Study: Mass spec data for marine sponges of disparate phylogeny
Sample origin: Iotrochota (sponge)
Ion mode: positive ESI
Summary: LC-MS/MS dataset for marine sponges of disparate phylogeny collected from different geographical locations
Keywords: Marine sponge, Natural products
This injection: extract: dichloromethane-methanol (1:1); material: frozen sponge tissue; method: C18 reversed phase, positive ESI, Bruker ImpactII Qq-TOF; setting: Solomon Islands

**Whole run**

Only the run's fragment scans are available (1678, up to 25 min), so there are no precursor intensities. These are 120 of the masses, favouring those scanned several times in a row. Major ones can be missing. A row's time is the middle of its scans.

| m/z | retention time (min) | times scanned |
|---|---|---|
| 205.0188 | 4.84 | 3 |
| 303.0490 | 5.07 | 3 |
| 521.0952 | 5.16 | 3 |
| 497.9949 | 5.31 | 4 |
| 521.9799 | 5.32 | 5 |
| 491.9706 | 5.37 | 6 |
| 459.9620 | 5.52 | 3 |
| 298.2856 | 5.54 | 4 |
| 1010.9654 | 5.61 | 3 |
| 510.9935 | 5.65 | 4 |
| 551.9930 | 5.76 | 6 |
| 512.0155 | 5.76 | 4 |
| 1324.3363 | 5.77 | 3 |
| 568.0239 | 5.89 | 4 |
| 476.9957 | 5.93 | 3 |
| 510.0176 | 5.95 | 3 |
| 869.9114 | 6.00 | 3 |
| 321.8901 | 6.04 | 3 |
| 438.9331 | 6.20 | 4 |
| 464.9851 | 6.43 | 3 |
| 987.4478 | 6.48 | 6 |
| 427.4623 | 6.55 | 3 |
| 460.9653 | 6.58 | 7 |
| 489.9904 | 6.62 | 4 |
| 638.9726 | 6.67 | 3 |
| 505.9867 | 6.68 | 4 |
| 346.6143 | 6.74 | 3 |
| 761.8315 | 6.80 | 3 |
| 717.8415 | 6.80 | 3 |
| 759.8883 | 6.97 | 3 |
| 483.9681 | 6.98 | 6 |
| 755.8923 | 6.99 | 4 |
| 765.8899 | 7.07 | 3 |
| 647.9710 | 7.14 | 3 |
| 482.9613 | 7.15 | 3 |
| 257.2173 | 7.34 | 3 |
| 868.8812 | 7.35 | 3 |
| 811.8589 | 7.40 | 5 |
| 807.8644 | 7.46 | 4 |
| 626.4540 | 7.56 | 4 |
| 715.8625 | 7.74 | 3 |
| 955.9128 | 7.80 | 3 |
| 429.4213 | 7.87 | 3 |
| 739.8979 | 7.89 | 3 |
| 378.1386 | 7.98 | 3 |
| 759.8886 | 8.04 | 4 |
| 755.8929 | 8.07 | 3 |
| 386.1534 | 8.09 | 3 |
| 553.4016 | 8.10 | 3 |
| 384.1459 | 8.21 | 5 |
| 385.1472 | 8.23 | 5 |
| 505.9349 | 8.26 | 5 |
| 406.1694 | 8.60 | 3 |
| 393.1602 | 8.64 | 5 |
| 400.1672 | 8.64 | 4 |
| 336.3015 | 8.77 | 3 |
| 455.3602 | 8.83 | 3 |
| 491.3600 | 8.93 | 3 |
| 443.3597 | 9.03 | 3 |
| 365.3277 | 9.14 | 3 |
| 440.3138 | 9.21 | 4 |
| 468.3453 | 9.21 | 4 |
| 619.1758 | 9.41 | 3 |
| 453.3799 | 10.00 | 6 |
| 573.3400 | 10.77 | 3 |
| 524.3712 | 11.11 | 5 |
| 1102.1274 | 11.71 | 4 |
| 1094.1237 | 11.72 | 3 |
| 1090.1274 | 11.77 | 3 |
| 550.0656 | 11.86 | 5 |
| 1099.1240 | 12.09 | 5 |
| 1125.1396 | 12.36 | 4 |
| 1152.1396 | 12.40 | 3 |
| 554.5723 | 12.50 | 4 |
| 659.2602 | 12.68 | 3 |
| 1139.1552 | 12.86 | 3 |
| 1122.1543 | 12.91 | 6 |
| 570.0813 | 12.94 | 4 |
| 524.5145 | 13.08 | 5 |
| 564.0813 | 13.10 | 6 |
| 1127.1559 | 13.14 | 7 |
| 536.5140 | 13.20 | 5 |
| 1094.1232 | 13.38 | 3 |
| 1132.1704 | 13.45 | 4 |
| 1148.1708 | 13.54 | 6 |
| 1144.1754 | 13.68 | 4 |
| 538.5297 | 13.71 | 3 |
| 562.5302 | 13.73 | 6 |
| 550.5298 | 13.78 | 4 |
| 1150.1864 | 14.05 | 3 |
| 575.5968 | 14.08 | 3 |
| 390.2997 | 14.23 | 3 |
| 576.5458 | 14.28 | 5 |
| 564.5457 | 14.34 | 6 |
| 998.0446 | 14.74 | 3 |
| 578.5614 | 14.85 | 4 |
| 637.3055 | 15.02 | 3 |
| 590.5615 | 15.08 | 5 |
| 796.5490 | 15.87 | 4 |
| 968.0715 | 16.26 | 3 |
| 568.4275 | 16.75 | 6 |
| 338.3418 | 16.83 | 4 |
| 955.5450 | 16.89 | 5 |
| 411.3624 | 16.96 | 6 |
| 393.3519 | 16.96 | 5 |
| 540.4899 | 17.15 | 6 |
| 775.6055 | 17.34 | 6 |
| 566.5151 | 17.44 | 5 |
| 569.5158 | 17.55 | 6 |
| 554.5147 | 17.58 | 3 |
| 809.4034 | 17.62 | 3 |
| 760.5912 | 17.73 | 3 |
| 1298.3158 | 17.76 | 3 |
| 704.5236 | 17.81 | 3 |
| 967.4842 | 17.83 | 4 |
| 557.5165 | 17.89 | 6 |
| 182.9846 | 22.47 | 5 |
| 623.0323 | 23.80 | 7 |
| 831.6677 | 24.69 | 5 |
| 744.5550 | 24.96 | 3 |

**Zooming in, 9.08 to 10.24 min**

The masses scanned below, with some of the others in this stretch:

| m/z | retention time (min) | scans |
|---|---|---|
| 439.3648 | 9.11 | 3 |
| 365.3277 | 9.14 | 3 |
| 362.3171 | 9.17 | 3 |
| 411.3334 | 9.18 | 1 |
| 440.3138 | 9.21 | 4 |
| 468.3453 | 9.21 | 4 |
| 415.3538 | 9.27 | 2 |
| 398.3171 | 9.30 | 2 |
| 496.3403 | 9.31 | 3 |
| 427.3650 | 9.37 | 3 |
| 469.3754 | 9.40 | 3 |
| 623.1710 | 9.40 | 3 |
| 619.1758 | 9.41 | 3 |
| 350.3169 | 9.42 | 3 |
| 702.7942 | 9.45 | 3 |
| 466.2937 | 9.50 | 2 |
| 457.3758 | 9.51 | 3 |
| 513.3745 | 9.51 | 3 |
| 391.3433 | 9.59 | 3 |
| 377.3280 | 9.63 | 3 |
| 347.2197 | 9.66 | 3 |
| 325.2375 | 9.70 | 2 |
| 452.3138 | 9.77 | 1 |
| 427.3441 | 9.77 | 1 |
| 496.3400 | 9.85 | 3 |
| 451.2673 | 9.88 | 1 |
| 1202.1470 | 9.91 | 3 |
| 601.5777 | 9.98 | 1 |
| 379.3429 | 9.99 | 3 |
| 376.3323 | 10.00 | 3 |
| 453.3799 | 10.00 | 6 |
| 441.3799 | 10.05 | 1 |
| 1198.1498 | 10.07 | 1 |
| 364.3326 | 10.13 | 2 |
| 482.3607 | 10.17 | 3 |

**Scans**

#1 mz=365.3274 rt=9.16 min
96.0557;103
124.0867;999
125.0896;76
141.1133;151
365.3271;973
Ion C21H41N4O+, likely [M+H]+ of C21H40N4O; structure open. Estimated probability 0.99.
Candidates for C21H40N4O [M+H]+, with the chance of each: CCCCCCCCCCCCCCC(=O)NCCCc1cnc(N)[nH]1 (in silico) (0.17); not listed (0.83)
Annotated peaks: 96.0557 C4H6N3+; 124.0867 C6H10N3+; 141.1133 C6H13N4+; 365.3271 C21H41N4O+ precursor

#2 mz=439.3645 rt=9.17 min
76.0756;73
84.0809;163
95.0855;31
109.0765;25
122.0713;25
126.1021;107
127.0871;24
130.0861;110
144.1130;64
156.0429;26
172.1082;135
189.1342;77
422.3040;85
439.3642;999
Ion C24H47N4O3+, likely [M+H]+ of C24H46N4O3; structure open. Estimated probability 0.83. Class: Carboxylic acids and derivatives.
Annotated peaks: 76.0756 C3H10NO+; 84.0809 C5H10N+; 95.0855 C7H11+; 109.0765 C6H9N2+; 122.0713 C6H8N3+; 126.1021 C6H12N3+; 127.0871 C6H11N2O+; 130.0861 C6H12NO2+; 144.1130 C6H14N3O+; 172.1082 C7H14N3O2+; 189.1342 C7H17N4O2+; 439.3642 C24H47N4O3+ precursor

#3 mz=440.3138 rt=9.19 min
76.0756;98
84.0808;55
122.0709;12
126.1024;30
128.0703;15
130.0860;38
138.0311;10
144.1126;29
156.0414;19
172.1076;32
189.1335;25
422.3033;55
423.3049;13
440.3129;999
Mass differences fit H2O to 422.3033. By mass alone: 144.1126 C6H14N3O+, 122.0709 C6H8N3+, 84.0808 C5H10N+, 76.0756 C3H10NO+.

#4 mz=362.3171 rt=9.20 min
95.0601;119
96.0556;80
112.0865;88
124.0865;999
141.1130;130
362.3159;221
Ion formula C22H40N3O+; adduct and structure open. Estimated probability 0.91.
Candidates for C22H41N3O2 [M+H-H2O]+, with the chance of each: 2-(hexadecylamino)-3-(1H-imidazol-5-yl)propanoic acid, CCCCCCCCCCCCCCCCNC(Cc1cnc[nH]1)C(=O)O (0.23); not listed (0.77)
Annotated peaks: 95.0601 C5H7N2+; 96.0556 C4H6N3+; 112.0865 C5H10N3+; 124.0865 C6H10N3+; 362.3159 C22H40N3O+ precursor

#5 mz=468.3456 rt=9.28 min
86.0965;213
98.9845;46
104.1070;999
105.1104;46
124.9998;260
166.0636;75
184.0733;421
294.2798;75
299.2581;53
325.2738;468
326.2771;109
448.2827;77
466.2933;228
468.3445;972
Probably LPC O-15:0, C23H50NO6P, as [M+H]+. Estimated probability 0.79.
Annotated peaks: 86.0965 C5H12N+; 98.9845 H4O4P+; 104.1070 C5H14NO+; 124.9998 C2H6O4P+; 184.0733 C5H15NO4P+; 299.2581 C18H35O3+; 325.2738 C20H37O3+; 468.3445 C23H51NO6P+ precursor

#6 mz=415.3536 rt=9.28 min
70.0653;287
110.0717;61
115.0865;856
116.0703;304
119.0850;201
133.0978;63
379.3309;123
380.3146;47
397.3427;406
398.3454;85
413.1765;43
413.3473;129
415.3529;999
Ion C23H47N2O4+, likely [M+H]+ of C23H46N2O4; structure open. Estimated probability 0.98. Class: Carboxylic acids and derivatives.
Candidates for C23H46N2O4 [M+H]+, with the chance of each: 3-hydroxyoctadecanoyl ornithine, CCCCCCCCCCCCCCCC(O)CC(=O)NC(CCCN)C(=O)O (0.19); not listed (0.81)
Annotated peaks: 70.0653 C4H8N+; 115.0865 C5H11N2O+; 116.0703 C5H10NO2+; 119.0850 C9H11+; 133.0978 C5H13N2O2+; 379.3309 C23H43N2O2+; 380.3146 C23H42NO3+; 397.3427 C23H45N2O3+

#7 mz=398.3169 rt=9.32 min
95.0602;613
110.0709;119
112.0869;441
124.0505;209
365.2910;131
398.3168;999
Probably FA 20:4 amide of histamine, C25H39N3O, as [M+H]+. Estimated probability 0.74.
Annotated peaks: 95.0602 C5H7N2+; 110.0709 C5H8N3+; 112.0869 C5H10N3+; 124.0505 C5H6N3O+; 398.3168 C25H40N3O+ precursor

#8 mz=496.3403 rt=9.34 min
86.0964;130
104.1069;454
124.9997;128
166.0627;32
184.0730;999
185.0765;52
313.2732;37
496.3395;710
[M+H]+ of LPC 16:0, C24H50NO7P (rule-based lipid annotation).
Annotated peaks: 86.0964 C5H12N+; 104.1069 C5H14NO+; 124.9997 C2H6O4P+; 184.0730 C5H15NO4P+; 496.3395 C24H51NO7P+ precursor

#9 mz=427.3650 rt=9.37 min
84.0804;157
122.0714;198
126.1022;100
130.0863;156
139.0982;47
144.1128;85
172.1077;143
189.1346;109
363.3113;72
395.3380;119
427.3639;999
Ion C23H47N4O3+, likely [M+H]+ of C23H46N4O3; structure open. Estimated probability 0.99. Class: Carboxylic acids and derivatives.
Candidates for C23H46N4O3 [M+H]+, with the chance of each: CCCCCCCCCCCCCCCC(=O)NC(CCCCN=C(N)N)C(=O)O (in silico) (0.19); CCCCCCCCCCCCCCCC(=O)N(C)C(CCCN=C(N)N)C(=O)O (0.07); CCCCCCCCCCCCCCCC(=O)NC(CCCN=C(N)N)C(=O)OC (0.05); not listed (0.69)
Annotated peaks: 84.0804 C5H10N+; 122.0714 C6H8N3+; 126.1022 C6H12N3+; 130.0863 C6H12NO2+; 139.0982 C6H11N4+; 144.1128 C6H14N3O+; 172.1077 C7H14N3O2+; 189.1346 C7H17N4O2+; 363.3113 C21H39N4O+; 395.3380 C22H43N4O2+; 427.3639 C23H47N4O3+ precursor

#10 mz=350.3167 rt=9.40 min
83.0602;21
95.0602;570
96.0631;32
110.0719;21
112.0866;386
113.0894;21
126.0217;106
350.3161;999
Ion C21H40N3O+, likely [M+H]+ of C21H39N3O; structure open. Estimated probability 0.99. Class: Fatty Acyls.
Annotated peaks: 95.0602 C5H7N2+; 112.0866 C5H10N3+; 350.3161 C21H40N3O+ precursor

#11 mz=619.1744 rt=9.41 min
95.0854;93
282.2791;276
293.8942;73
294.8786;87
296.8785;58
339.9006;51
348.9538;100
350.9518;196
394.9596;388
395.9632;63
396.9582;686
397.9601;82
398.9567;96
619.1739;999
By mass alone: 95.0854 C7H11+.

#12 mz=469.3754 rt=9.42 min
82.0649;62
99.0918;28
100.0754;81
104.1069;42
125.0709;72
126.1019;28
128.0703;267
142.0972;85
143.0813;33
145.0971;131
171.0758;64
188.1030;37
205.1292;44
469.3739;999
By mass alone: 171.0758 C7H11N2O3+, 145.0971 C6H13N2O2+, 143.0813 C6H11N2O2+, 126.1019 C6H12N3+, 125.0709 C6H9N2O+, 104.1069 C5H14NO+, 99.0918 C5H11N2+, 82.0649 C5H8N+. Candidate ion formulas, none certain: C25H49N4O4+ 0.30.

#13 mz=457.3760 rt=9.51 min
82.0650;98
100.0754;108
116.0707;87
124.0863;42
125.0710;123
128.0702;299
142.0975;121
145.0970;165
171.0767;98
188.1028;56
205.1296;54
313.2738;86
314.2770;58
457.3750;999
By mass alone: 145.0970 C6H13N2O2+, 125.0710 C6H9N2O+, 124.0863 C6H10N3+, 116.0707 C5H10NO2+, 82.0650 C5H8N+. Candidate ion formulas, none certain: C24H49N4O4+ 0.21.

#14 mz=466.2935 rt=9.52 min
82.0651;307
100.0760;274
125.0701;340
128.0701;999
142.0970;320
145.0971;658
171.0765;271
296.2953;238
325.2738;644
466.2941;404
Fragments are those of a lysophosphatidylethanolamine. Mass fits LPE 17:1, C22H44NO7P, as [M+H]+.
Annotated peaks: 82.0651 C5H8N+; 100.0760 C5H10NO+; 128.0701 C6H10NO2+; 296.2953 C19H38NO+; 325.2738 C20H37O3+; 466.2941 C22H45NO7P+ precursor

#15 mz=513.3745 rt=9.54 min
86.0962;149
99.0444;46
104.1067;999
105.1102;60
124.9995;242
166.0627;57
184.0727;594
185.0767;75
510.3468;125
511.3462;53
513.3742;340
Ion C25H55NO7P+, likely [M+H]+ of C25H54NO7P; structure open. The selected precursor is its M+1 isotope peak. Estimated probability 0.77.

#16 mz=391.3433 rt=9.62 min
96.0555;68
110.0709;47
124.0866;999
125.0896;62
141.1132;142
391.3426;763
Best ion formula, uncertain: C23H43N4O+. Estimated probability 0.65.
Candidates for C23H42N4O [M+H]+, with the chance of each: CCCCCCC=CCCCCCCCCC(=O)NCCCc1cnc(N)[nH]1 (in silico) (0.14); not listed (0.86)
Annotated peaks: 96.0555 C4H6N3+; 110.0709 C5H8N3+; 124.0866 C6H10N3+; 141.1132 C6H13N4+; 391.3426 C23H43N4O+ precursor

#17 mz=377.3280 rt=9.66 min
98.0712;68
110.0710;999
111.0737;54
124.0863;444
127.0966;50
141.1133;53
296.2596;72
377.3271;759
Candidate ion formulas, none certain: C22H41N4O+ 0.65. Top candidate: [M+H]+ of C22H40N4O. If C22H41N4O+: fragments: 141.1133 C6H13N4+, 127.0966 C5H11N4+, 124.0863 C6H10N3+, 110.0710 C5H8N3+, 98.0712 C4H8N3+.

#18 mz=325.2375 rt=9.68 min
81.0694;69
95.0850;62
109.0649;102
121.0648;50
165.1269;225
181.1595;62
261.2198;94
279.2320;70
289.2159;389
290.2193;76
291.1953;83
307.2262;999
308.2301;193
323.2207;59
Ion C19H33O4+, likely [M+H]+ of C19H32O4; structure open. Estimated probability 0.90.
Annotated peaks: 81.0694 C6H9+; 95.0850 C7H11+; 109.0649 C7H9O+; 121.0648 C8H9O+; 165.1269 C11H17O+; 261.2198 C18H29O+; 279.2320 C18H31O2+; 289.2159 C19H29O2+; 291.1953 C18H27O3+; 307.2262 C19H31O3+

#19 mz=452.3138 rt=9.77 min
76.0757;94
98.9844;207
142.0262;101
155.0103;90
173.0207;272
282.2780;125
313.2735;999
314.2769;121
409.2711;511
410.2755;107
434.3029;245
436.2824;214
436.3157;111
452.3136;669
Tentatively the lipid LPE O-17:1 (C22H46NO6P, [M+H]+). Estimated probability 0.68.
Annotated peaks: 76.0757 C3H10NO+; 98.9844 H4O4P+; 142.0262 C2H9NO4P+; 155.0103 C3H8O5P+; 173.0207 C3H10O6P+; 282.2780 C18H36NO+; 313.2735 C19H37O3+; 409.2711 C20H42O6P+; 434.3029 C22H45NO5P+; 436.2824 C21H43NO6P+; 452.3136 C22H47NO6P+ precursor

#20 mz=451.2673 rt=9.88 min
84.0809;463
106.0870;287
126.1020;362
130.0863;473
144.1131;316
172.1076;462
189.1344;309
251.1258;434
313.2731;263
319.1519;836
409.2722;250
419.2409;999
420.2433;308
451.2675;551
Mass differences fit CH4O to 419.2409. By mass alone: 172.1076 C7H14N3O2+, 130.0863 C6H12NO2+, 126.1020 C6H12N3+, 84.0809 C5H10N+.

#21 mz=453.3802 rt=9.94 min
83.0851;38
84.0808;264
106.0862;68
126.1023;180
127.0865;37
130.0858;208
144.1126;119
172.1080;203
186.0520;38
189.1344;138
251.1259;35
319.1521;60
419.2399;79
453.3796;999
Tentatively the lipid FA 18:1 amide of homoarginine (C25H48N4O3, [M+H]+). Estimated probability 0.63.
Annotated peaks: 83.0851 C6H11+; 84.0808 C5H10N+; 106.0862 C4H12NO2+; 126.1023 C6H12N3+; 127.0865 C6H11N2O+; 130.0858 C6H12NO2+; 144.1126 C6H14N3O+; 172.1080 C7H14N3O2+; 189.1344 C7H17N4O2+; 453.3796 C25H49N4O3+ precursor

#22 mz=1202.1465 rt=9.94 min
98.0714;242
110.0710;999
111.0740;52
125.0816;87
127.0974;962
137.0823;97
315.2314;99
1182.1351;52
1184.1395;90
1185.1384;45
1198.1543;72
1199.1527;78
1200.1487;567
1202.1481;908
By mass alone: 127.0974 C5H11N4+, 125.0816 C5H9N4+, 110.0710 C5H8N3+.

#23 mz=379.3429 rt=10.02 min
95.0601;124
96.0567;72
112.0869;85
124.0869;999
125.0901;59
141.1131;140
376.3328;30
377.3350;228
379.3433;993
Ion C22H43N4O+, likely [M+H]+ of C22H42N4O; structure open. Estimated probability 0.97. Class: Fatty Acyls.
Candidates for C22H42N4O [M+H]+, with the chance of each: CCCCCCCCCCCCCCCC(=O)NCCCc1cnc(N)[nH]1 (in silico) (0.20); not listed (0.80)
Annotated peaks: 95.0601 C5H7N2+; 112.0869 C5H10N3+; 124.0869 C6H10N3+; 141.1131 C6H13N4+; 379.3433 C22H43N4O+ precursor

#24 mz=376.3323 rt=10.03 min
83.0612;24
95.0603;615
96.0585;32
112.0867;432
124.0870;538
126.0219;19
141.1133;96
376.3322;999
Tentatively the lipid FA 18:1 amide of histamine (C23H41N3O, [M+H]+). Estimated probability 0.65.
Annotated peaks: 95.0603 C5H7N2+; 112.0867 C5H10N3+; 124.0870 C6H10N3+; 376.3322 C23H42N3O+ precursor

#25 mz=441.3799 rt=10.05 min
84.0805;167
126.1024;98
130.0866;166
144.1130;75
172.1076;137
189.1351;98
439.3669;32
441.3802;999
Candidate ion formulas, none certain: C24H49N4O3+ 0.66. Top candidate: [M+H]+ of C24H48N4O3. If C24H49N4O3+: assigned ions: 189.1351 C7H17N4O2+, 172.1076 C7H14N3O2+, 144.1130 C6H14N3O+, 130.0866 C6H12NO2+, 126.1024 C6H12N3+, 84.0805 C5H10N+.

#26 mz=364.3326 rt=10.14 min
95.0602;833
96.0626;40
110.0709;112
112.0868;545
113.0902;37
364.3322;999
Ion C22H42N3O+, likely [M+H]+ of C22H41N3O; structure open. Estimated probability 0.99. Class: Fatty Acyls.
Annotated peaks: 95.0602 C5H7N2+; 110.0709 C5H8N3+; 112.0868 C5H10N3+; 364.3322 C22H42N3O+ precursor

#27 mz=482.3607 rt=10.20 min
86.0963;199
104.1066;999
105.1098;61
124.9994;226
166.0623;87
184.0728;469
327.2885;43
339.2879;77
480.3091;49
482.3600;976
LPC O-16:0, C24H52NO6P, [M+H]+ (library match). Compound class: ether lysophosphatidylcholine.
Annotated peaks: 86.0963 C5H12N+; 104.1066 C5H14NO+; 124.9994 C2H6O4P+; 166.0623 C5H13NO3P+; 184.0728 C5H15NO4P+; 482.3600 C24H53NO6P+ precursor

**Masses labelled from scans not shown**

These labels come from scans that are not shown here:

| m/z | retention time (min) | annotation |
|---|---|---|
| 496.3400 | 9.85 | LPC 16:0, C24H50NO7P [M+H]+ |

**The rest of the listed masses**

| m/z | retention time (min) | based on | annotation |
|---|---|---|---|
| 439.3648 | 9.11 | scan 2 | probably C24H46N4O3 [M+H]+ |
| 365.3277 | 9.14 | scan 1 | probably C21H40N4O [M+H]+ |
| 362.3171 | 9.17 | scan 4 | C22H40N3O+ |
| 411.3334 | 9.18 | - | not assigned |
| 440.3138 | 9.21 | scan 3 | not assigned |
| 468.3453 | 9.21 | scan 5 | likely LPC O-15:0, C23H50NO6P [M+H]+ |
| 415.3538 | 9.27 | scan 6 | probably C23H46N2O4 [M+H]+ |
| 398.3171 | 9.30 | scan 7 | likely FA 20:4 amide of histamine, C25H39N3O [M+H]+ |
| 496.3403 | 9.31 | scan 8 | LPC 16:0, C24H50NO7P [M+H]+ |
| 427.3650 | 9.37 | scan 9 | probably C23H46N4O3 [M+H]+ |
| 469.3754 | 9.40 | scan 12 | not assigned |
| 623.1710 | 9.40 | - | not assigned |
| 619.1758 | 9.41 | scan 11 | not assigned |
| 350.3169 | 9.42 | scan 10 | probably C21H39N3O [M+H]+ |
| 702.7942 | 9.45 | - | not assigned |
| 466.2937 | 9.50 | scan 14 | LPE 17:1, C22H44NO7P [M+H]+ |
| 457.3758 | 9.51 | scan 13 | not assigned |
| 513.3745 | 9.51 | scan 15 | perhaps an isotope peak of C25H55NO7P+ |
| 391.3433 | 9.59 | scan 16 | tentatively C23H43N4O+ |
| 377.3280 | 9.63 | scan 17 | not assigned |
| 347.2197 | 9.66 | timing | probably [M+Na]+ of the molecule that gives 325.2375 (C19H32O4) |
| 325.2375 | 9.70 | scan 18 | probably C19H32O4 [M+H]+ |
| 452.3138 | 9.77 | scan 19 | tentatively LPE O-17:1, C22H46NO6P [M+H]+ |
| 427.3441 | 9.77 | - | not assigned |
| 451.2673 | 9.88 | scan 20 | not assigned |
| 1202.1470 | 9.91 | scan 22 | not assigned |
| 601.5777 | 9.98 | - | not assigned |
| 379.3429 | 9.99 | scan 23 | probably C22H42N4O [M+H]+ |
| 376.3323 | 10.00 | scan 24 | tentatively FA 18:1 amide of histamine, C23H41N3O [M+H]+ |
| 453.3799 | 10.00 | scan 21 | tentatively FA 18:1 amide of homoarginine, C25H48N4O3 [M+H]+ |
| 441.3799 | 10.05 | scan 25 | not assigned |
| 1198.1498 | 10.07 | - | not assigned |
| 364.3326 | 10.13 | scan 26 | probably C22H41N3O [M+H]+ |
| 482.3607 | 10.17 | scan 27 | putatively LPC O-16:0, C24H52NO6P [M+H]+ |

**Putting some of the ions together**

- At 9.70 min, 2 masses probably come from one molecule, C19H32O4: 325.2375 [M+H]+ and 347.2197 [M+Na]+.